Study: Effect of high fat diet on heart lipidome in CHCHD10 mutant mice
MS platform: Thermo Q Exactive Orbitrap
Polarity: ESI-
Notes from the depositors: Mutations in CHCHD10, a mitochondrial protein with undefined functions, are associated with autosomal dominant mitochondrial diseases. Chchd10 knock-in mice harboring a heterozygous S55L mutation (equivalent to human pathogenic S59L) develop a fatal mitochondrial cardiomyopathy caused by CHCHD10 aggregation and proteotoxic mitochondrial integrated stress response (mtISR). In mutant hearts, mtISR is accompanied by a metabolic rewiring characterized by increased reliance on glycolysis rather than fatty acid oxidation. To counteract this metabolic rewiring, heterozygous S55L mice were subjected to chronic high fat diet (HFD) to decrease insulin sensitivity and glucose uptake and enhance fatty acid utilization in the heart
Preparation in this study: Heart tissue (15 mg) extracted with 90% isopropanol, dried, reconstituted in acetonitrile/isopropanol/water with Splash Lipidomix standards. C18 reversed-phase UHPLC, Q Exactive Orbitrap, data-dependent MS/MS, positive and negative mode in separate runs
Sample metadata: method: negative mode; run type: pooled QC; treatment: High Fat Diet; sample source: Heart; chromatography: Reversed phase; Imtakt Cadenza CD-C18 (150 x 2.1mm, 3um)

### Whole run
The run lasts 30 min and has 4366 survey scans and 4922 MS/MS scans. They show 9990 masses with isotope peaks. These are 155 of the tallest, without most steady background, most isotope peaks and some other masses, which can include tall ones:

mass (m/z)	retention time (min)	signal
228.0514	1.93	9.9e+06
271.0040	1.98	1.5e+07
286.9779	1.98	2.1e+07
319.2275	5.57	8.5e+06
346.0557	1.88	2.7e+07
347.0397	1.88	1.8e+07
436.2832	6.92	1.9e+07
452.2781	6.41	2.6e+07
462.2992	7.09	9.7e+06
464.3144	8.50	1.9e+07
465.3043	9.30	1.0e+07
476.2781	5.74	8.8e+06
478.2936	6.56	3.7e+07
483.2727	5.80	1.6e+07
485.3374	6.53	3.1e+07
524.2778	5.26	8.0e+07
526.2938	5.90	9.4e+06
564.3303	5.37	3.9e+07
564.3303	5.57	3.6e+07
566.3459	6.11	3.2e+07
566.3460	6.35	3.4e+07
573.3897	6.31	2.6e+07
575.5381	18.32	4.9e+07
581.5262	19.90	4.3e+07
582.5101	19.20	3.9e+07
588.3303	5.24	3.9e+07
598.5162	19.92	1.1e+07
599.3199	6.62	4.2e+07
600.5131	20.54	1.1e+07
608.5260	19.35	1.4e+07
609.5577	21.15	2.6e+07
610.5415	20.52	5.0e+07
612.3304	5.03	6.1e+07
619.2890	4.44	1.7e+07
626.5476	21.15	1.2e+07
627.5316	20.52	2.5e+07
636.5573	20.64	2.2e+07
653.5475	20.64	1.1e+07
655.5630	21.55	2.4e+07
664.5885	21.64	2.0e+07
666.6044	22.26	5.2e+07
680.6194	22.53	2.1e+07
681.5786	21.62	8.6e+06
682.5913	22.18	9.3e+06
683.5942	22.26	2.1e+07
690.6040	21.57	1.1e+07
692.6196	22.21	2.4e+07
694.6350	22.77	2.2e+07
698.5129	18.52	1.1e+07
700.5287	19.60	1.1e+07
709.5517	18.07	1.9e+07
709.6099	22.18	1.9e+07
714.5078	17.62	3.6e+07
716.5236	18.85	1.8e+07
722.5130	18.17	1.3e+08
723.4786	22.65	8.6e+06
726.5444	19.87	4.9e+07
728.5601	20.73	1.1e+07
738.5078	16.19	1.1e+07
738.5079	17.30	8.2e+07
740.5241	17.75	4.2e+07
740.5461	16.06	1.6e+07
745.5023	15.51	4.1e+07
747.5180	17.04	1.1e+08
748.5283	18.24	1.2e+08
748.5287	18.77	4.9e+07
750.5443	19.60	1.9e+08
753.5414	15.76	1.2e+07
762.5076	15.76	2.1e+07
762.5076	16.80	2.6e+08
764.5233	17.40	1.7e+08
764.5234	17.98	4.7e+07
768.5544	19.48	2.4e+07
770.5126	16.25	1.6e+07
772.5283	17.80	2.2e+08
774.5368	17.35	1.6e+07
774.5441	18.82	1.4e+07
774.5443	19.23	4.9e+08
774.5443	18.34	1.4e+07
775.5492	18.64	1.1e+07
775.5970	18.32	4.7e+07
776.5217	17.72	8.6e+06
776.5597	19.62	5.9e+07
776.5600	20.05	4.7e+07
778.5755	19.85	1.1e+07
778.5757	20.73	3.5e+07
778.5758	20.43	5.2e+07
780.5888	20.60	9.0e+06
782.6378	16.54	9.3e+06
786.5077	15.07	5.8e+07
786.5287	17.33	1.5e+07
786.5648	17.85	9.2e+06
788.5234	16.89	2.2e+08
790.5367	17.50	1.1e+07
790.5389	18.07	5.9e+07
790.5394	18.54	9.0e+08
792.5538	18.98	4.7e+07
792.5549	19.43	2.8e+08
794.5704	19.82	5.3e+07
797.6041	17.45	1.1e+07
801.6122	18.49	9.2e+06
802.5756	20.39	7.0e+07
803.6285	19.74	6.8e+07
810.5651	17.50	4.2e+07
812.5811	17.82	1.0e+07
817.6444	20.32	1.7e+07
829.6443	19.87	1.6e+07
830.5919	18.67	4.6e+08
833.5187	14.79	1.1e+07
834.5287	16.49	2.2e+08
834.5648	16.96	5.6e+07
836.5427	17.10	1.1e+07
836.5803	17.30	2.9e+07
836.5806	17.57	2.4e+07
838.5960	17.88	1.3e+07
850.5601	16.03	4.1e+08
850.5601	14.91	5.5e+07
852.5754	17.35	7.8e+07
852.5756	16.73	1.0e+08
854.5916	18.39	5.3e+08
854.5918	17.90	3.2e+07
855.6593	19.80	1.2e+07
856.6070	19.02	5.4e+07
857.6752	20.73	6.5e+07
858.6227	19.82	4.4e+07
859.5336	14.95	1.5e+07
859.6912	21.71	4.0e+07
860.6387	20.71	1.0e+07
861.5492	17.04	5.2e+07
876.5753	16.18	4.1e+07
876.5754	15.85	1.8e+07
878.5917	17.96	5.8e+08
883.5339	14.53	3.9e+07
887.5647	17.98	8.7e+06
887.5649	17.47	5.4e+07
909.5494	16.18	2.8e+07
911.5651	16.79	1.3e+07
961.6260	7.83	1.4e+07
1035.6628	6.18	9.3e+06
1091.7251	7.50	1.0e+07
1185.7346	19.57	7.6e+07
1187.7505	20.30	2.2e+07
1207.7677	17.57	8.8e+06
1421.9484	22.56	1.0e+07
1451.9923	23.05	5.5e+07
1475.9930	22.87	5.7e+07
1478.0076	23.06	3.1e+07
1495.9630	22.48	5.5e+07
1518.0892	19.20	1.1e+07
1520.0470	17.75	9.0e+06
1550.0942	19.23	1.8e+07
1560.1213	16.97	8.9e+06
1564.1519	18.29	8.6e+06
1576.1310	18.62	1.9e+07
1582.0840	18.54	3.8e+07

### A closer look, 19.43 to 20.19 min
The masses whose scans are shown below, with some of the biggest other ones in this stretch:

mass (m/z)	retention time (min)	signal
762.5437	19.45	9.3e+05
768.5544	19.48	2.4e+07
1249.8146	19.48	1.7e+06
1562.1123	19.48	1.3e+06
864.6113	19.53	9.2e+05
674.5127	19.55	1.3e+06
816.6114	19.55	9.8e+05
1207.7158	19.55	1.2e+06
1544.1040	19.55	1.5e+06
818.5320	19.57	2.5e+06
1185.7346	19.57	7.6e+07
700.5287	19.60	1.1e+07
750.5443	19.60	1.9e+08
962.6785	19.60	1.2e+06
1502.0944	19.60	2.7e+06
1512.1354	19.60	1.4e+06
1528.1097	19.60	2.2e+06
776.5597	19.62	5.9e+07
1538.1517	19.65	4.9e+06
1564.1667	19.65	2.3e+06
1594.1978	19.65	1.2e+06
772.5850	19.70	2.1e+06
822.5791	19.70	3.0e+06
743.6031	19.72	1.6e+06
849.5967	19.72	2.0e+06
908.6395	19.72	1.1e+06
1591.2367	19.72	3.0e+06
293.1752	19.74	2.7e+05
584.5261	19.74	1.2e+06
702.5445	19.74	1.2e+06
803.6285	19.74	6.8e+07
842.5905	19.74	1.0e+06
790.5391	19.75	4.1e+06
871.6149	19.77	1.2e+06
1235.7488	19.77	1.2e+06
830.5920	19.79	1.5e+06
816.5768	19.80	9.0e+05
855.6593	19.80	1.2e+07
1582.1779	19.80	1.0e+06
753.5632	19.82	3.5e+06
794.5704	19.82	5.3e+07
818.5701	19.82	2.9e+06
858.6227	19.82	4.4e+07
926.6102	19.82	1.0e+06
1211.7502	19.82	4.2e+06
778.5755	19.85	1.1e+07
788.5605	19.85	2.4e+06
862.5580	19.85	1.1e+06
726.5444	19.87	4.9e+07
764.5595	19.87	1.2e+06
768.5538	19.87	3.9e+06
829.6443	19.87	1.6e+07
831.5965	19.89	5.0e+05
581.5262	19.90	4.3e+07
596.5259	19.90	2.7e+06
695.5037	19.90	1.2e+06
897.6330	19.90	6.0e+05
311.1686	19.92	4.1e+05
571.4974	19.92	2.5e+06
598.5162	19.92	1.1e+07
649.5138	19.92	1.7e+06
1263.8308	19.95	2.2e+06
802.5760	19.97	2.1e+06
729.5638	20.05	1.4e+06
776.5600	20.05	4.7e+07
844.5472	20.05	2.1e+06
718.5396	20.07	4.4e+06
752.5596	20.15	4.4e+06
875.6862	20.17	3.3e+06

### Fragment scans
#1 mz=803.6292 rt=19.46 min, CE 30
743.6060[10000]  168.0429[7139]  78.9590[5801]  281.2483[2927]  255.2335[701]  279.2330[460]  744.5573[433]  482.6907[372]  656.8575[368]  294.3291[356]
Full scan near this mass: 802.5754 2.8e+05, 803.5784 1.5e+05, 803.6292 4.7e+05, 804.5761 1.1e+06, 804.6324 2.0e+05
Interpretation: [M+HCOO]- of SM 38:1;O2, C43H87N2O6P (rule-based lipid annotation). Only the total of carbons and double bonds is known.
Peak assignments:
m/z 743.6060 C42H84N2O6P- (C2H4O2 lost)
m/z 281.2483 C18H33O2-
m/z 279.2330 C18H31O2-
m/z 255.2335 C16H31O2-
m/z 168.0429 C4H11NO4P-
m/z 78.9590 O3P-

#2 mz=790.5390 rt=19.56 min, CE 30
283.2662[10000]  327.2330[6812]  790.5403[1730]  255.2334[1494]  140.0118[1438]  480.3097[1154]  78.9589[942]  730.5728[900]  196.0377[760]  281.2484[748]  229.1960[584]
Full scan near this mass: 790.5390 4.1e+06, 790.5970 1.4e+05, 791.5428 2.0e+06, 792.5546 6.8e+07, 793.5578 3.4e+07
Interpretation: The ion is C45H77NO8P-. Confidence 0.99. Likely class: Glycerophospholipids.
Peak assignments:
m/z 790.5403 C45H77NO8P- precursor
m/z 480.3097 C23H47NO7P-
m/z 327.2330 C22H31O2-
m/z 281.2484 C18H33O2-
m/z 255.2334 C16H31O2-
m/z 229.1960 C17H25-
m/z 196.0377 C5H11NO5P-
m/z 140.0118 C2H7NO4P-
m/z 78.9589 O3P-

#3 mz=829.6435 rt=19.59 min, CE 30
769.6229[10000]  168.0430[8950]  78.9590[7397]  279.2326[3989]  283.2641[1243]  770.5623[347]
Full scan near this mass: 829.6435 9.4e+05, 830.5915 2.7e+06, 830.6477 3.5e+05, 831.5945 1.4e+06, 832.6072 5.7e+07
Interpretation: Level 3: SM 40:2;O2 | C45H89N2O6P | [M+HCOO]-.
Peak assignments:
m/z 769.6229 C44H86N2O6P- (C2H4O2 lost)
m/z 283.2641 C18H35O2-
m/z 279.2326 C18H31O2-
m/z 168.0430 C4H11NO4P-
m/z 78.9590 O3P-

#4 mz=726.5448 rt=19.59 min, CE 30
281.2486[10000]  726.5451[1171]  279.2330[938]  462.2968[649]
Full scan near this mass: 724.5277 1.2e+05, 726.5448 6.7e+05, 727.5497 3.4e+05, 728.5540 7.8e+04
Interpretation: Lipid PE O-36:3 (C41H78NO7P, [M-H]-); chains and positions are not fixed. Confidence 0.97.
Peak assignments:
m/z 726.5451 C41H77NO7P- precursor
m/z 281.2486 C18H33O2-
m/z 279.2330 C18H31O2-

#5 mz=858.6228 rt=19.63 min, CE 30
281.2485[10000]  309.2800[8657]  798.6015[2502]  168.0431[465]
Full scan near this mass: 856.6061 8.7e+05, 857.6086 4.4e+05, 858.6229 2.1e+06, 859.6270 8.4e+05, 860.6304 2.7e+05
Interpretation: PC 18:1_20:1, C46H88NO8P, [M+HCOO]-; phosphatidylcholine by its class-specific fragments.
Peak assignments:
m/z 798.6015 C45H85NO8P- (C2H4O2 lost)
m/z 309.2800 C20H37O2-
m/z 281.2485 C18H33O2-
m/z 168.0431 C4H11NO4P-

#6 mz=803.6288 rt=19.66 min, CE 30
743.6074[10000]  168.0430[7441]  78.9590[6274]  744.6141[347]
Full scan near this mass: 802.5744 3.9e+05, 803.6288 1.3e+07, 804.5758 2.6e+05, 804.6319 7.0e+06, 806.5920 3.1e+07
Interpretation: Lipid SM 38:1;O2 (C43H87N2O6P, [M+HCOO]-); chains and positions are not fixed. Confidence 0.90.
Peak assignments:
m/z 743.6074 C42H84N2O6P- (C2H4O2 lost)
m/z 168.0430 C4H11NO4P-
m/z 78.9590 O3P-

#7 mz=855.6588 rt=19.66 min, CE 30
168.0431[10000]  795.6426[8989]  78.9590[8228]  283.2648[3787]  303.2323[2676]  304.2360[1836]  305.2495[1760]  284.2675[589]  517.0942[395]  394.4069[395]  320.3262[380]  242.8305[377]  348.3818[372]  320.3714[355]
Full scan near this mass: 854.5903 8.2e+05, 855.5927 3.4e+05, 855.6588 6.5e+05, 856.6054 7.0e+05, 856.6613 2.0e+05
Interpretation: Fragments are those of a sphingomyelin. Mass fits SM 42:3;O2, C47H91N2O6P, as [M+HCOO]-. Only the total of carbons and double bonds is known.
Peak assignments:
m/z 305.2495 C20H33O2-
m/z 303.2323 C20H31O2-
m/z 283.2648 C18H35O2-
m/z 168.0431 C4H11NO4P-
m/z 78.9590 O3P-

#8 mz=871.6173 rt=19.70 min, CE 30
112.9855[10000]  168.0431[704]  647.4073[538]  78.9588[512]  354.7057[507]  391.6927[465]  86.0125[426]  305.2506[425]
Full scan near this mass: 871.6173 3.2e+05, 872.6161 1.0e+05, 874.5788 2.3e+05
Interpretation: This mass peaks at the same time as that of scan 1, and together they fit one molecule, C43H87N2O6P, as [M+HCOO]- there and [M+HCOO+HCOONa]- here. That would make the ion C45H89N2NaO10P-.
Peak assignments:
m/z 112.9855 C2H2NaO4-
m/z 78.9588 O3P-

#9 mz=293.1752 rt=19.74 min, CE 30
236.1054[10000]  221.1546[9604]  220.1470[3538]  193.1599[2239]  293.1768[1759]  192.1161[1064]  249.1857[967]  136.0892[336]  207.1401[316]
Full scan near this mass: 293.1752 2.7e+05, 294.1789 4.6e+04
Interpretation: Likely CC(C)(C)C1=CC(O)(CCC(=O)O)C=C(C(C)(C)C)C1=O or a close isomer (C17H26O4, [M-H]-). Confidence 0.82. Likely class: Prenol lipids.
Structure candidates for C17H26O4 [M-H]-, most likely first:
CC(C)(C)C1=CC(O)(CCC(=O)O)C=C(C(C)(C)C)C1=O: 0.46
something else: 0.54
Peak assignments:
m/z 293.1768 C17H25O4- precursor
m/z 249.1857 C16H25O2- (CO2 lost)
m/z 236.1054 C13H16O4-•
m/z 221.1546 C14H21O2- (C3H4O2 lost)
m/z 220.1470 C14H20O2-•
m/z 193.1599 C13H21O-
m/z 192.1161 C12H16O2-•

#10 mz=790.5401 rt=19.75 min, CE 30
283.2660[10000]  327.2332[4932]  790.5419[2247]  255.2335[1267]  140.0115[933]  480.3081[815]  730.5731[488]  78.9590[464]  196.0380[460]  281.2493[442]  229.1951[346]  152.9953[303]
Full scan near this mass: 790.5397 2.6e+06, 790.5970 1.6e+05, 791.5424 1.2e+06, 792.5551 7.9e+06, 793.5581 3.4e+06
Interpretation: The ion is C45H77NO8P-.

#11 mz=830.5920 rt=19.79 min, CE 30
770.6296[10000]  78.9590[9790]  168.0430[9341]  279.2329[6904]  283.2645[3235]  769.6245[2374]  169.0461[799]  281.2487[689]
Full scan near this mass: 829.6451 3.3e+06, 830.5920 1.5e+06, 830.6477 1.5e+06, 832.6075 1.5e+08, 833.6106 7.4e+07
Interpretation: The ion is C45H85NO10P-. Confidence 0.98. Likely class: Glycerophospholipids.
Peak assignments:
m/z 283.2645 C18H35O2-
m/z 281.2487 C18H33O2-
m/z 279.2329 C18H31O2-
m/z 168.0430 C4H11NO4P-
m/z 78.9590 O3P-

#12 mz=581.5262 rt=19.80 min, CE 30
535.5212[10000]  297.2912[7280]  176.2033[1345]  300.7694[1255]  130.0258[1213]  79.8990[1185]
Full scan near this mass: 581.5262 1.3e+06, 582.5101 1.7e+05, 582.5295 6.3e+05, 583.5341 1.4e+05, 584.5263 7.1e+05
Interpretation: Ion formula probably C35H69N2O4-. Confidence 0.82. Likely class: Fatty Acyls.
Peak assignments:
m/z 535.5212 C34H67N2O2- (CH2O2 lost)
m/z 297.2912 C18H37N2O-

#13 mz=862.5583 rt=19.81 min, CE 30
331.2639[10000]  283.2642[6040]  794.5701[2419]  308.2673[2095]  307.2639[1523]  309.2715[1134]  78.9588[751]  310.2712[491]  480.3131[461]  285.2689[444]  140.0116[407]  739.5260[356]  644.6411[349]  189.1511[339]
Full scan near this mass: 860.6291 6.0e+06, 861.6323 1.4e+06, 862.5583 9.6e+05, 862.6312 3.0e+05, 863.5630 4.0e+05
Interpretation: Lipid PE 40:4 (C45H82NO8P, [M-H+HCOONa]-); chains and positions are not fixed. This ion alone may not settle the call. Confidence 0.90.
Peak assignments:
m/z 331.2639 C22H35O2-
m/z 307.2639 C20H35O2-
m/z 283.2642 C18H35O2-
m/z 78.9588 O3P-

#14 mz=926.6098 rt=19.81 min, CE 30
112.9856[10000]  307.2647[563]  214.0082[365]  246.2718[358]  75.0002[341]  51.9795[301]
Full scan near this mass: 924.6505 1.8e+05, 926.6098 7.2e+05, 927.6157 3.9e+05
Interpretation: Appears at about the same time as scan 5, and together they fit one molecule, C46H88NO8P, as [M+HCOO]- there and [M+HCOO+HCOONa]- here. The ion is then C48H90NNaO12P-.
Peak assignments:
m/z 307.2647 C20H35O2-
m/z 112.9856 C2H2NaO4-

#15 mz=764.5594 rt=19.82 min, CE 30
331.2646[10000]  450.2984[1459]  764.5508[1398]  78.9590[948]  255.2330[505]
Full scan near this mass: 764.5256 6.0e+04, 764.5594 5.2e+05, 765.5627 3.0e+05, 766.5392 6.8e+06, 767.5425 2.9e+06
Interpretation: Ion C44H79NO7P-, likely [M-H]- of C44H80NO7P; structure open. Confidence 0.97. Likely class: Glycerophospholipids.
Peak assignments:
m/z 764.5508 C44H79NO7P- precursor
m/z 450.2984 C22H45NO6P-
m/z 331.2646 C22H35O2-
m/z 255.2330 C16H31O2-
m/z 78.9590 O3P-

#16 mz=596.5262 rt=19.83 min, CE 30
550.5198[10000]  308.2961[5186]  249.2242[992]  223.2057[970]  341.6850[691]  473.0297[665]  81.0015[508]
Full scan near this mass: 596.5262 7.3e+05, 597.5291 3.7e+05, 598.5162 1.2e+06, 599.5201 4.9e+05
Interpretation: The ion is C36H70NO5-. Confidence 1.00. Likely class: Sphingolipids.
Peak assignments:
m/z 550.5198 C35H68NO3- (CH2O2 lost)
m/z 308.2961 C20H38NO-
m/z 223.2057 C15H27O-

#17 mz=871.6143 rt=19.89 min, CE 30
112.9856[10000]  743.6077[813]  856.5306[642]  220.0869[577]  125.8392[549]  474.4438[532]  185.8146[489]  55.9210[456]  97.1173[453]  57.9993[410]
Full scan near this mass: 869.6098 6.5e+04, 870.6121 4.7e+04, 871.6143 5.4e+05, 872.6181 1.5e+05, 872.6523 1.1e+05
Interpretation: This mass peaks at the same time as that of scan 1, and the two masses fit one molecule, C43H87N2O6P, as [M+HCOO]- there and [M+HCOO+HCOONa]- here. That would make the ion C45H89N2NaO10P-.
Peak assignments:
m/z 743.6077 C42H84N2O6P-
m/z 112.9856 C2H2NaO4-

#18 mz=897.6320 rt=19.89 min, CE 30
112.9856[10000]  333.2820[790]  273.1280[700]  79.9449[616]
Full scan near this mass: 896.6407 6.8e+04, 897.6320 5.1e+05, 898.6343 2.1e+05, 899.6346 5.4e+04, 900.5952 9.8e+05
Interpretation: This mass peaks at the same time as that of scan 3, and the two masses fit one molecule, C45H89N2O6P, as [M+HCOO]- there and [M+HCOO+HCOONa]- here. So this ion is probably C47H91N2NaO10P-.
Peak assignments:
m/z 273.1280 C20H17O-
m/z 112.9856 C2H2NaO4-

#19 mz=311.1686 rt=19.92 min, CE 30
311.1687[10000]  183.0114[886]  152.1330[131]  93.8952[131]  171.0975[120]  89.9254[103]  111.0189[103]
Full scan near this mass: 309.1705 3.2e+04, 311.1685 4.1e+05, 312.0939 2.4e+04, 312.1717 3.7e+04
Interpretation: Ion formula probably C17H27O3S-. Confidence 0.61.
Structure candidates for C17H28O3S [M-H]-, most likely first:
C11-LAS, CCCCCCC(CCCC)c1ccc(S(=O)(=O)O)cc1: 0.16
4-undecan-3-ylbenzenesulfonic acid, CCCCCCCCC(CC)c1ccc(S(=O)(=O)O)cc1: 0.06
4-undecylbenzenesulfonic acid, CCCCCCCCCCCc1ccc(S(=O)(=O)O)cc1: 0.03
something else: 0.75
Peak assignments:
m/z 311.1687 C17H27O3S- precursor
m/z 183.0114 C8H7O3S-

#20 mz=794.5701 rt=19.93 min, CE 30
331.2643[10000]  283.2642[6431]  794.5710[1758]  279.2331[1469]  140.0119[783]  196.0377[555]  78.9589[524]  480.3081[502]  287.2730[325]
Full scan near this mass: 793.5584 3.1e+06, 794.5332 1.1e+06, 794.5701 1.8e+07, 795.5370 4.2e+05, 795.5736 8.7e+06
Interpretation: Appears at about the same time as scan 13, and together they fit one molecule, C45H82NO8P, as [M-H+HCOONa]- there and [M-H]- here. The fragments point to phosphatidylethanolamine: PE 18:0_22:4, C45H82NO8P, [M-H]-.
Peak assignments:
m/z 794.5710 C45H81NO8P- precursor
m/z 480.3081 C23H47NO7P-
m/z 331.2643 C22H35O2-
m/z 283.2642 C18H35O2-
m/z 279.2331 C18H31O2-
m/z 196.0377 C5H11NO5P-
m/z 140.0119 C2H7NO4P-
m/z 78.9589 O3P-

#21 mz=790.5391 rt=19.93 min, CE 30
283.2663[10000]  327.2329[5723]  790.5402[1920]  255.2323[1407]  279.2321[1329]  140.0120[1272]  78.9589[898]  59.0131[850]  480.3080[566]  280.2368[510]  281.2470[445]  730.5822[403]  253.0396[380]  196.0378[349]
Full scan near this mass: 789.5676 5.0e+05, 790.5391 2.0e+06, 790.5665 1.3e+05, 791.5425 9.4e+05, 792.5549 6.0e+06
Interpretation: The ion is C45H77NO8P-.

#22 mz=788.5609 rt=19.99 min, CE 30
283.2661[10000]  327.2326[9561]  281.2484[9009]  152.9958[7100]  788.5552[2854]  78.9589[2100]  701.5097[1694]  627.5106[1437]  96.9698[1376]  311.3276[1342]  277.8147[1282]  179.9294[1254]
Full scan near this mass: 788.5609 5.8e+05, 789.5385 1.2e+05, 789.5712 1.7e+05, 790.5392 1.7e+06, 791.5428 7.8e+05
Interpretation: Ion formula probably C46H79NO7P-. Confidence 0.35.
Peak assignments:
m/z 788.5552 C46H79NO7P- precursor
m/z 627.5106 C37H72O5P-
m/z 327.2326 C22H31O2-
m/z 281.2484 C18H33O2-
m/z 152.9958 C3H6O5P-
m/z 96.9698 H2O4P-
m/z 78.9589 O3P-

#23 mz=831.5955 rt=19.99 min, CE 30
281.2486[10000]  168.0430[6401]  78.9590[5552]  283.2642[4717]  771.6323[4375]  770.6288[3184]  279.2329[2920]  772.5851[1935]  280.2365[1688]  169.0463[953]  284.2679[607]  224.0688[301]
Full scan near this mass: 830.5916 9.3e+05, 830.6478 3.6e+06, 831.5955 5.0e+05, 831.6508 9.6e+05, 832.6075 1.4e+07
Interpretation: Likely the lipid PC 36:2 (C44H84NO8P, [M+HCOO]-). The selected precursor is its M+1 isotope peak. Confidence 0.89. The spectrum may be mixed.

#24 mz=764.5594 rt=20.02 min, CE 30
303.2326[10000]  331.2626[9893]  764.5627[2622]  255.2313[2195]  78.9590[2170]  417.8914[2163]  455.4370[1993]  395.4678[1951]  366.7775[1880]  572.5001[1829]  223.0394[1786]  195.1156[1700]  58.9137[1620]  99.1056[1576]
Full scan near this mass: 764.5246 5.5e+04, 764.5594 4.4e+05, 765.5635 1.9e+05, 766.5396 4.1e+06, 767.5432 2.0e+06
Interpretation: The ion is C44H79NO7P-. This scan alone may not settle the call.

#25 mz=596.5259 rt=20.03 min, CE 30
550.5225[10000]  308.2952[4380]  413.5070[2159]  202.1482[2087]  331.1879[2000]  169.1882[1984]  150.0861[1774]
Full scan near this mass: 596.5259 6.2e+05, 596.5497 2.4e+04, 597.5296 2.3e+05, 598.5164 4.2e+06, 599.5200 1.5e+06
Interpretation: The ion is C36H70NO5-.

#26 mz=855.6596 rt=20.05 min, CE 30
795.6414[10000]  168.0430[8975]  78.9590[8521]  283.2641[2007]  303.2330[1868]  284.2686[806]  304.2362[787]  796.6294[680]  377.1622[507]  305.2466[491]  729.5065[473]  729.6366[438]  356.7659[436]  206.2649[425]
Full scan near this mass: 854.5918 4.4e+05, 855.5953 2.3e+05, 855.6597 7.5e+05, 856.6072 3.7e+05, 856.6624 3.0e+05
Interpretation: [M+HCOO]- of SM 42:3;O2, C47H91N2O6P (rule-based lipid annotation).
Peak assignments:
m/z 303.2330 C20H31O2-
m/z 283.2641 C18H35O2-
m/z 168.0430 C4H11NO4P-
m/z 78.9590 O3P-

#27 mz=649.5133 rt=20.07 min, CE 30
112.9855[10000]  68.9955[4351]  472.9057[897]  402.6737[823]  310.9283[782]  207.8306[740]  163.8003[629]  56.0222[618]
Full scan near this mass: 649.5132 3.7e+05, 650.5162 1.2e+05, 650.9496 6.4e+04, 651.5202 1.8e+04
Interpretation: This mass peaks at the same time as that of scan 12, and the two masses fit one molecule, C34H68N2O2, as [M+HCOO]- there and [M+HCOO+HCOONa]- here. That would make the ion C36H70N2NaO6-.
Peak assignments:
m/z 112.9855 C2H2NaO4-
m/z 68.9955 CH2NaO2-

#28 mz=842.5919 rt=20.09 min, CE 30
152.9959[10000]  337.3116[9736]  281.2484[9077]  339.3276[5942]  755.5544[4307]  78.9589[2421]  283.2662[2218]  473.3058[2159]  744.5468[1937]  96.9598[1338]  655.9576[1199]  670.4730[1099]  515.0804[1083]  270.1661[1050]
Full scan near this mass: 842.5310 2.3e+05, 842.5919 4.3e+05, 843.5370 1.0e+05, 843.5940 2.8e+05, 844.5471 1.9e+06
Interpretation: Ion C46H85NO10P-, likely [M-H]- of C46H86NO10P; structure open. Confidence 0.91. Likely class: Glycerophospholipids.
Peak assignments:
m/z 744.5468 C45H77O6P-•
m/z 339.3276 C22H43O2-
m/z 337.3116 C22H41O2-
m/z 281.2484 C18H33O2-
m/z 152.9959 C3H6O5P-
m/z 78.9589 O3P-

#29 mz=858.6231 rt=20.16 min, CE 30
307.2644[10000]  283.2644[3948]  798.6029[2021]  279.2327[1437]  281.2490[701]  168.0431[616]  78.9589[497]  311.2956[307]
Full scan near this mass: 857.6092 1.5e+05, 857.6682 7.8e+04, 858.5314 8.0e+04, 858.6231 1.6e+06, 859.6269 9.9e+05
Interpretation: Fragments are those of a phosphatidylcholine. Mass fits PC 18:0_20:2, C46H88NO8P, as [M+HCOO]-. Chain lengths come from the fragments; sn-positions and double-bond positions are open.
Peak assignments:
m/z 798.6029 C45H85NO8P- (C2H4O2 lost)
m/z 307.2644 C20H35O2-
m/z 283.2644 C18H35O2-
m/z 281.2490 C18H33O2-
m/z 279.2327 C18H31O2-
m/z 168.0431 C4H11NO4P-
m/z 78.9589 O3P-

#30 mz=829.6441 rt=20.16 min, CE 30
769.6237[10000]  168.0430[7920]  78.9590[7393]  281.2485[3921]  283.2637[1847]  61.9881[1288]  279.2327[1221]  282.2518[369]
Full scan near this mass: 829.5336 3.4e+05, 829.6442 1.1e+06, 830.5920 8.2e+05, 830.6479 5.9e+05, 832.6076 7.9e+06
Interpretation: sphingomyelin; SM 40:2;O2; C45H89N2O6P; [M+HCOO]-.
Peak assignments:
m/z 769.6237 C44H86N2O6P- (C2H4O2 lost)
m/z 283.2637 C18H35O2-
m/z 281.2485 C18H33O2-
m/z 279.2327 C18H31O2-
m/z 168.0430 C4H11NO4P-
m/z 78.9590 O3P-

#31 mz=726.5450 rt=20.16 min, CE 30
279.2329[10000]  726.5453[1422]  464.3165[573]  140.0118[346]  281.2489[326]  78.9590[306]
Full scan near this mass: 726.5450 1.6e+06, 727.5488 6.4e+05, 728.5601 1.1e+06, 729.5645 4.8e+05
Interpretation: Ion C41H77NO7P-, likely [M-H]- of C41H78NO7P; structure open. Confidence 1.00. Likely class: Glycerophospholipids.
Peak assignments:
m/z 726.5453 C41H77NO7P- precursor
m/z 279.2329 C18H31O2-

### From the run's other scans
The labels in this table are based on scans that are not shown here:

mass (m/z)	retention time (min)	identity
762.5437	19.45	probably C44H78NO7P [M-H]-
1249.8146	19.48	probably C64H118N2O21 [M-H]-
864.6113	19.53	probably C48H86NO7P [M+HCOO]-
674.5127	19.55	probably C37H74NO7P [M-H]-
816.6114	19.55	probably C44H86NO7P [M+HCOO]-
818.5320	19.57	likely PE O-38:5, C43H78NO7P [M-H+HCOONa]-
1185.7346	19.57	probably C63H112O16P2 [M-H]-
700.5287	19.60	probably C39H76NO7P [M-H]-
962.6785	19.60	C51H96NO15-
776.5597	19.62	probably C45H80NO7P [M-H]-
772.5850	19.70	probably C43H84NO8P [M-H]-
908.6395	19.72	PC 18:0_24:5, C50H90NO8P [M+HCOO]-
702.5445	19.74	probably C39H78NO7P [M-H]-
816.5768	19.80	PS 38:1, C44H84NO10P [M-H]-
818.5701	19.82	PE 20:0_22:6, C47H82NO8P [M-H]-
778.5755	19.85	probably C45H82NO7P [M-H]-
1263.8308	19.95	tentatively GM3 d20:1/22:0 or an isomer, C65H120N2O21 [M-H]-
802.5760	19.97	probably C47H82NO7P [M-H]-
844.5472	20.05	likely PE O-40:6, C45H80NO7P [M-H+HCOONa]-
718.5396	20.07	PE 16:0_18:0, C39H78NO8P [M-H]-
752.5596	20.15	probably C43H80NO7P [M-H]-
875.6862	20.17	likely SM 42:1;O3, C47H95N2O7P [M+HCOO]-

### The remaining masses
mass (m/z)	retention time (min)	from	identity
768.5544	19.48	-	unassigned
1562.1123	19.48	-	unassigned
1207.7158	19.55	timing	probably [M+Na-2H]- of the molecule that gives 1185.7346 (C63H112O16P2)
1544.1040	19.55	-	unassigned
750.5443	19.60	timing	probably [M-H]- of the molecule that gives 818.5320 (likely PE O-38:5)
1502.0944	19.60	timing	probably [2M-H]- of the molecule that gives 818.5320 (likely PE O-38:5)
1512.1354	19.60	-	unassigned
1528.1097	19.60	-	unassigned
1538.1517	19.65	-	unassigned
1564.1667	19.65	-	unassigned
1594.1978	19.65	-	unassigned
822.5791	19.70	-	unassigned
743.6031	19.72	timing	probably an in-source fragment of the molecule that gives 803.6285 (SM 38:1;O2)
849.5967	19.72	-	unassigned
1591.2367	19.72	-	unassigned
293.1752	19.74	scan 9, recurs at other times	likely CC(C)(C)C1=CC(O)(CCC(=O)O)C=C(C(C)(C)C)C1=O or an isomer, C17H26O4 [M-H]-, usually a lab contaminant (perhaps background, or a peak's tail)
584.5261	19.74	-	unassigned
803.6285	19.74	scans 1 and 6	SM 38:1;O2, C43H87N2O6P [M+HCOO]-
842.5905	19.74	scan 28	probably C46H86NO10P [M-H]-
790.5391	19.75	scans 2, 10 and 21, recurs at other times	C45H77NO8P- (perhaps background, or a peak's tail)
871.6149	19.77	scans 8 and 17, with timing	probably [M+HCOO+HCOONa]- of the molecule that gives 803.6285 (SM 38:1;O2)
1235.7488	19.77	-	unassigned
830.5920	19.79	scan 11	C45H85NO10P-
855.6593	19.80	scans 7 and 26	SM 42:3;O2, C47H91N2O6P [M+HCOO]-
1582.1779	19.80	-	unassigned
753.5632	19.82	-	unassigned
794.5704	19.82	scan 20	PE 18:0_22:4, C45H82NO8P [M-H]-
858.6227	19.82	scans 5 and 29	PC 18:1_20:1, C46H88NO8P [M+HCOO]-
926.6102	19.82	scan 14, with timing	probably [M+HCOO+HCOONa]- of the molecule that gives 858.6227 (PC 18:1_20:1)
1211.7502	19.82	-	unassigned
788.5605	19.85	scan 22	tentatively C46H79NO7P-
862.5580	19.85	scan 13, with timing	probably [M-H+HCOONa]- of the molecule that gives 794.5704 (PE 18:0_22:4)
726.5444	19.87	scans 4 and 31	PE O-36:3, C41H78NO7P [M-H]-
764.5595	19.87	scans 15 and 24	probably C44H80NO7P [M-H]-
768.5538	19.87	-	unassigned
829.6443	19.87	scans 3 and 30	SM 40:2;O2, C45H89N2O6P [M+HCOO]-
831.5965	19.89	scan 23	perhaps an isotope peak of C45H85NO10P-
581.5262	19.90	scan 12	tentatively C35H69N2O4-, which with 571.4974, 598.5162 and 649.5138 fits [M+HCOO]- of C34H68N2O2
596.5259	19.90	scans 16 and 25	C36H70NO5-
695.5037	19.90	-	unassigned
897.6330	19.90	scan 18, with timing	probably [M+HCOO+HCOONa]- of the molecule that gives 829.6443 (SM 40:2;O2)
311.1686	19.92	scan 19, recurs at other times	tentatively C17H27O3S- (perhaps background, or a peak's tail)
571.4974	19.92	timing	probably [M+Cl]- of the molecule that gives 581.5262 (tentatively C34H68N2O2)
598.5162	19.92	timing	probably [M+NO3]- of the molecule that gives 581.5262 (tentatively C34H68N2O2)
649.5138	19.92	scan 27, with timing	probably [M+HCOO+HCOONa]- of the molecule that gives 581.5262 (tentatively C34H68N2O2)
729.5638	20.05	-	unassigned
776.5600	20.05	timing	probably [M-H]- of the molecule that gives 844.5472 (likely PE O-40:6)

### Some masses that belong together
- At 19.57 min, 3 masses probably come from one molecule, likely PE O-38:5 (C43H78NO7P): 818.5320 [M-H+HCOONa]-, 750.5443 [M-H]- and 1502.0944 [2M-H]-.
- At 19.57 min, 2 masses probably come from one molecule, C63H112O16P2: 1185.7346 [M-H]- and 1207.7158 [M+Na-2H]-.
- At 19.74 min, 3 masses probably come from one molecule, SM 38:1;O2 (C43H87N2O6P): 803.6285 [M+HCOO]-, 871.6149 [M+HCOO+HCOONa]- and 743.6031 fragment.
- At 19.82 min, 2 masses probably come from one molecule, PE 18:0_22:4 (C45H82NO8P): 794.5704 [M-H]- and 862.5580 [M-H+HCOONa]-.
- At 19.82 min, 2 masses probably come from one molecule, PC 18:1_20:1 (C46H88NO8P): 858.6227 [M+HCOO]- and 926.6102 [M+HCOO+HCOONa]-.
- At 19.87 min, 2 masses probably come from one molecule, SM 40:2;O2 (C45H89N2O6P): 829.6443 [M+HCOO]- and 897.6330 [M+HCOO+HCOONa]-.
- At 19.90 min, 4 masses probably come from one molecule, C34H68N2O2: 581.5262 [M+HCOO]-, 571.4974 [M+Cl]-, 598.5162 [M+NO3]- and 649.5138 [M+HCOO+HCOONa]-.
- At 20.05 min, 2 masses probably come from one molecule, likely PE O-40:6 (C45H80NO7P): 844.5472 [M-H+HCOONa]- and 776.5600 [M-H]-.